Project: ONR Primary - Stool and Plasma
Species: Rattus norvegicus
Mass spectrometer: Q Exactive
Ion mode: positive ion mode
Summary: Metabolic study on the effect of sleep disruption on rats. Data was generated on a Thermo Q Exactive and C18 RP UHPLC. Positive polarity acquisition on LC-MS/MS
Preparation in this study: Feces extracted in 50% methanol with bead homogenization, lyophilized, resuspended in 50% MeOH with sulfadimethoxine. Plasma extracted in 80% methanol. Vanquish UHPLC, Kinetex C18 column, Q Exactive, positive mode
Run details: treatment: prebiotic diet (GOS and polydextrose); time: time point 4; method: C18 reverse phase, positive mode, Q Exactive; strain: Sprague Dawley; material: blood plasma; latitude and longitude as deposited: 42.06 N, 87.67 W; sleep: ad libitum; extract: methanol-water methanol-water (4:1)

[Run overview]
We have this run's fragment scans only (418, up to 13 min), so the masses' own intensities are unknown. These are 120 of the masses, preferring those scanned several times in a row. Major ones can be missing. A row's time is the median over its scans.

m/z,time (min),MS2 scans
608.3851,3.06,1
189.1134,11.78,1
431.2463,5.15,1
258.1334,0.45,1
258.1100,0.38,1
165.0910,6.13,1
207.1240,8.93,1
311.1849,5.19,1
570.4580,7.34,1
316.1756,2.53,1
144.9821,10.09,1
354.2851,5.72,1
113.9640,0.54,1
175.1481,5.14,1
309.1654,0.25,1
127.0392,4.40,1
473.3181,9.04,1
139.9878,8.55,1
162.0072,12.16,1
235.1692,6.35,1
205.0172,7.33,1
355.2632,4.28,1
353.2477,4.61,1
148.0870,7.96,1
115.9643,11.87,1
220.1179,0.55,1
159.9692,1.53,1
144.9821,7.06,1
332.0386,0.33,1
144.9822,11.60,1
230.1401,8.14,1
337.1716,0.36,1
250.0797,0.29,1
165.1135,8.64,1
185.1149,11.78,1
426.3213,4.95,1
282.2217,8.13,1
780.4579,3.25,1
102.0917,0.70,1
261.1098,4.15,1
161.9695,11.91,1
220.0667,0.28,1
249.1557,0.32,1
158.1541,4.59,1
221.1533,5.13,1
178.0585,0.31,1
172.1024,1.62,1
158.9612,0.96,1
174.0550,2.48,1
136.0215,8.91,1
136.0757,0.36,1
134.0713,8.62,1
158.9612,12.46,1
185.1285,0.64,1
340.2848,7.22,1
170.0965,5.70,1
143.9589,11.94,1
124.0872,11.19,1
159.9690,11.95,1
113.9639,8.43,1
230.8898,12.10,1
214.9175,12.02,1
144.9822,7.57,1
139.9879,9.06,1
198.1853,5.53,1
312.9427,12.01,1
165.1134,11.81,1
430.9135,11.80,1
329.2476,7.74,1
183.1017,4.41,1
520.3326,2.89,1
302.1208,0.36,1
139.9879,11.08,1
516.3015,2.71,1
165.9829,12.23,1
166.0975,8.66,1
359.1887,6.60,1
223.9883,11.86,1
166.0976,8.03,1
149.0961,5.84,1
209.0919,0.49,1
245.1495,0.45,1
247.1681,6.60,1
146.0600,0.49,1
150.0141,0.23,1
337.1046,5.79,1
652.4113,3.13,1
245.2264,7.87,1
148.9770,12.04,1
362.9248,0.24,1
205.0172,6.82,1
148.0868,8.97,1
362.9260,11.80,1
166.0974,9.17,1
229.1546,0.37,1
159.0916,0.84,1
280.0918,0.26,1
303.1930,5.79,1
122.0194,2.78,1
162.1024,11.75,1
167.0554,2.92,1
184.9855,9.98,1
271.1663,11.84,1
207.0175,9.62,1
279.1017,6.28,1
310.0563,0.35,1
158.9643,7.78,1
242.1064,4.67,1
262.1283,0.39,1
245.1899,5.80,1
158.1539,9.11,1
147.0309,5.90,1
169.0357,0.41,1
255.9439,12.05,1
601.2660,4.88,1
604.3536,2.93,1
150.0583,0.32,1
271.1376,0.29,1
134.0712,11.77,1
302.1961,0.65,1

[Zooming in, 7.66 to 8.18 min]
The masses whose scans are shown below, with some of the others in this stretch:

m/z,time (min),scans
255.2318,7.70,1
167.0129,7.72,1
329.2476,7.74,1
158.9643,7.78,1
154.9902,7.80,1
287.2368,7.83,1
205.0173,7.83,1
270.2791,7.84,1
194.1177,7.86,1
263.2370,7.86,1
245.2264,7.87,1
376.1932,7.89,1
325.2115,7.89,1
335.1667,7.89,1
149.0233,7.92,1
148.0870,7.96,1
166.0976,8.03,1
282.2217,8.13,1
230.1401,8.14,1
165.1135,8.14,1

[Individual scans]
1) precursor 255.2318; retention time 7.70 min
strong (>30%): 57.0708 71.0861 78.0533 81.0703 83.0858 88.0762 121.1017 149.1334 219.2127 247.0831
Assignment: The ion is C16H31O2+.

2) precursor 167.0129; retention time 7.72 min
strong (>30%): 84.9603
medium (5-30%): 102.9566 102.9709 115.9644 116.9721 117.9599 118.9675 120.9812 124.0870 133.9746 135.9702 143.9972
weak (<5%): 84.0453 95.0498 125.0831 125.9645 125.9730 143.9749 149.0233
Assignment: Likely inorganic or metal-containing ion. Confidence 0.80.

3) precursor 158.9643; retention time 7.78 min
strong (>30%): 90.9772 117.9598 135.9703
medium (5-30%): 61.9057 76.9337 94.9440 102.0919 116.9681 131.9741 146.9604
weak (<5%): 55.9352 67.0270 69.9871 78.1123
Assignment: Likely salt cluster ion. Confidence 0.80.

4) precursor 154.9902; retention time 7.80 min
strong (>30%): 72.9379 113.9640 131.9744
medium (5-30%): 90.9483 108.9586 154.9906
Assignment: Likely inorganic or metal-containing ion. Confidence 0.80.

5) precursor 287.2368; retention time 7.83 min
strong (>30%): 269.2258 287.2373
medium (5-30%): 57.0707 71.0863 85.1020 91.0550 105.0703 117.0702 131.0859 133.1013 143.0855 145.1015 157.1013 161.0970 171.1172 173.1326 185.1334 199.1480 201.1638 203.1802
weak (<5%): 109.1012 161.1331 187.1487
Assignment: Ion C20H31O+, likely [M+H-H2O]+ of C20H32O2; structure open. Confidence 0.83.
Assigned peaks:
- 287.2373 = C20H31O+ (precursor)
- 269.2258 = C20H29+ loss of H2O
- 203.1802 = C15H23+ loss of C5H8O
- 201.1638 = C15H21+ loss of C5H10O
- 199.1480 = C15H19+ loss of C5H12O
- 187.1487 = C14H19+
- 185.1334 = C14H17+
- 173.1326 = C13H17+
- 171.1172 = C13H15+
- 161.1331 = C12H17+
- 161.0970 = C11H13O+
- 157.1013 = C12H13+
- 145.1015 = C11H13+
- 143.0855 = C11H11+
- 133.1013 = C10H13+
- 131.0859 = C10H11+
- 117.0702 = C9H9+
- 109.1012 = C8H13+
- 105.0703 = C8H9+
- 91.0550 = C7H7+
- 85.1020 = C6H13+
- 71.0863 = C5H11+
- 57.0707 = C4H9+

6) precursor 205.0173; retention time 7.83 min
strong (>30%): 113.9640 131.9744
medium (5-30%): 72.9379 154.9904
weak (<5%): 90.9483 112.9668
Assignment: Likely inorganic or metal-containing ion. Confidence 0.80.

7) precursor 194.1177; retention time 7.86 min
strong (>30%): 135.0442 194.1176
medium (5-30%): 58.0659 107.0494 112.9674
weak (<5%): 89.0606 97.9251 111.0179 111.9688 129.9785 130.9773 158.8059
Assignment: Tentatively (4-carboxyphenyl)methyl-trimethylazanium, C[N+](C)(C)Cc1ccc(C(=O)O)cc1 (C11H16NO2, [M]+). Confidence 0.57.
Structure candidates for C11H16NO2 [M]+, most likely first:
- (4-carboxyphenyl)methyl-trimethylazanium, C[N+](C)(C)Cc1ccc(C(=O)O)cc1 0.57
- (3-carboxyphenyl)methyl-trimethylazanium, C[N+](C)(C)Cc1cccc(C(=O)O)c1 0.06
- not listed 0.37
Assigned peaks:
- 194.1176 = C11H16NO2+ (precursor)
- 135.0442 = C8H7O2+ loss of C3H9N
- 107.0494 = C7H7O+ loss of C4H9NO
- 58.0659 = C3H8N+

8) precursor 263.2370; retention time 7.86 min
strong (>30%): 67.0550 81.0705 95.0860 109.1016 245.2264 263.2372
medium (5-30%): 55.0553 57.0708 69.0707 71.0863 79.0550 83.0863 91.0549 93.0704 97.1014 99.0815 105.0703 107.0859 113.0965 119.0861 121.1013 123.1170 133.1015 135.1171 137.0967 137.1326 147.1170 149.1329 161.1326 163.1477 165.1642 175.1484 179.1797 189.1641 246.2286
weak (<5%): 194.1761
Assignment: The ion is C18H31O+. Confidence 1.00. Likely class: Fatty Acyls.
Assigned peaks:
- 263.2372 = C18H31O+ (precursor)
- 245.2264 = C18H29+ loss of H2O
- 189.1641 = C14H21+ loss of C4H10O
- 179.1797 = C13H23+ loss of C5H8O
- 175.1484 = C13H19+ loss of C5H12O
- 165.1642 = C12H21+ loss of C6H10O
- 163.1477 = C12H19+
- 161.1326 = C12H17+
- 149.1329 = C11H17+
- 147.1170 = C11H15+
- 137.1326 = C10H17+
- 137.0967 = C9H13O+
- 135.1171 = C10H15+
- 133.1015 = C10H13+
- 123.1170 = C9H15+
- 121.1013 = C9H13+
- 119.0861 = C9H11+
- 113.0965 = C7H13O+
- 109.1016 = C8H13+
- 107.0859 = C8H11+
- 105.0703 = C8H9+
- 99.0815 = C6H11O+
- 97.1014 = C7H13+
- 95.0860 = C7H11+
- 93.0704 = C7H9+
- 91.0549 = C7H7+
- 83.0863 = C6H11+
- 81.0705 = C6H9+
- 79.0550 = C6H7+
- 71.0863 = C5H11+
- 69.0707 = C5H9+
- 67.0550 = C5H7+
- 57.0708 = C4H9+
- 55.0553 = C4H7+

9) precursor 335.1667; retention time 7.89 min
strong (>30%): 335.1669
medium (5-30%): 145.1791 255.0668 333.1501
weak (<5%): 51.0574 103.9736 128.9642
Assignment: Reads as iron adduct ion (FeC18H31O2+). This scan alone may not settle the call. Confidence 0.75.

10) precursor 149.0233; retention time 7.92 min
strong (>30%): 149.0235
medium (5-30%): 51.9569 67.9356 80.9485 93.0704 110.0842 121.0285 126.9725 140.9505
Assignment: Tentative composition C8H5O3+.

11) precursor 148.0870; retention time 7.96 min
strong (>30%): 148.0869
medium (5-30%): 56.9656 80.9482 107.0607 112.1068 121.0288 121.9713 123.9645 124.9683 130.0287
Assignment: Tentative composition C8H10N3+.

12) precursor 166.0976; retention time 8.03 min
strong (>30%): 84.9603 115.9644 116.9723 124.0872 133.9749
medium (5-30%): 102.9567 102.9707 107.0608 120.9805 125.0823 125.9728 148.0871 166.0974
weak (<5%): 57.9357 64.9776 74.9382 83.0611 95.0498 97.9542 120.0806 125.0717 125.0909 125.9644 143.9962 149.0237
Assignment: Ion C8H12N3O+, likely [M+H]+ of C8H11N3O; structure open. Much of the strong signal is not assigned to this ion.

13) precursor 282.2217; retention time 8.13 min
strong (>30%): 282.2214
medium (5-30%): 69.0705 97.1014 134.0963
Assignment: Ion C20H28N+, likely [M+H]+ of C20H27N; structure open. Confidence 0.89.
Assigned peaks:
- 282.2214 = C20H28N+ (precursor)
- 134.0963 = C9H12N+
- 97.1014 = C7H13+
- 69.0705 = C5H9+

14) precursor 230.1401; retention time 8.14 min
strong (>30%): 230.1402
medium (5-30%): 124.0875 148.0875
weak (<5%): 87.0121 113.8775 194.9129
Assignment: The ion is C12H16N5+. Confidence 0.96. Likely class: Diazines. This scan alone may not settle the call.
Assigned peaks:
- 230.1402 = C12H16N5+ (precursor)
- 148.0875 = C8H10N3+ loss of C4H6N2
- 124.0875 = C6H10N3+

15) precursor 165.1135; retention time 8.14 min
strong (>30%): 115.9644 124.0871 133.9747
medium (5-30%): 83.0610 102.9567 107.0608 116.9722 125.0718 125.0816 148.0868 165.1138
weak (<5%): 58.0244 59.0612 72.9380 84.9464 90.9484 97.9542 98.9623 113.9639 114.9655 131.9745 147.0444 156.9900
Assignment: Tentative composition C8H13N4+. Much of the strong signal is not assigned to this ion.

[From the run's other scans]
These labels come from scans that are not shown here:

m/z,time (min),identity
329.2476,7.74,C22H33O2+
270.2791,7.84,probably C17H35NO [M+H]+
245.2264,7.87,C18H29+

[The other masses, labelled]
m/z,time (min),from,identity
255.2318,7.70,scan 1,probably C16H31O2+
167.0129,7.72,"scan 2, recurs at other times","probably an inorganic or metal-containing ion (perhaps background, or a peak's tail)"
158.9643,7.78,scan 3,probably a salt cluster ion
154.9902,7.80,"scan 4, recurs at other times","probably an inorganic or metal-containing ion (perhaps background, or a peak's tail)"
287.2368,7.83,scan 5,probably C20H32O2 [M+H-H2O]+
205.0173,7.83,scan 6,probably an inorganic or metal-containing ion
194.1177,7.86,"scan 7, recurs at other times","tentatively (4-carboxyphenyl)methyl-trimethylazanium, C11H16NO2 [M]+, usually a lab contaminant (perhaps background, or a peak's tail)"
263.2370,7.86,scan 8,C18H31O+
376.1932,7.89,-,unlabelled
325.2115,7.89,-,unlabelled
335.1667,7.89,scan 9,probably an iron adduct ion
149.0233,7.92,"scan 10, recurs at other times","tentatively C8H5O3+ (perhaps background, or a peak's tail)"
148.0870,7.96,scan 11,tentatively C8H10N3+
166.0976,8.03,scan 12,probably C8H11N3O [M+H]+ (the spectrum may be mixed)
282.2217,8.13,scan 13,probably C20H27N [M+H]+
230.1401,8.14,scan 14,probably C12H16N5+
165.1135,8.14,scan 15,tentatively C8H13N4+ (the spectrum may be mixed)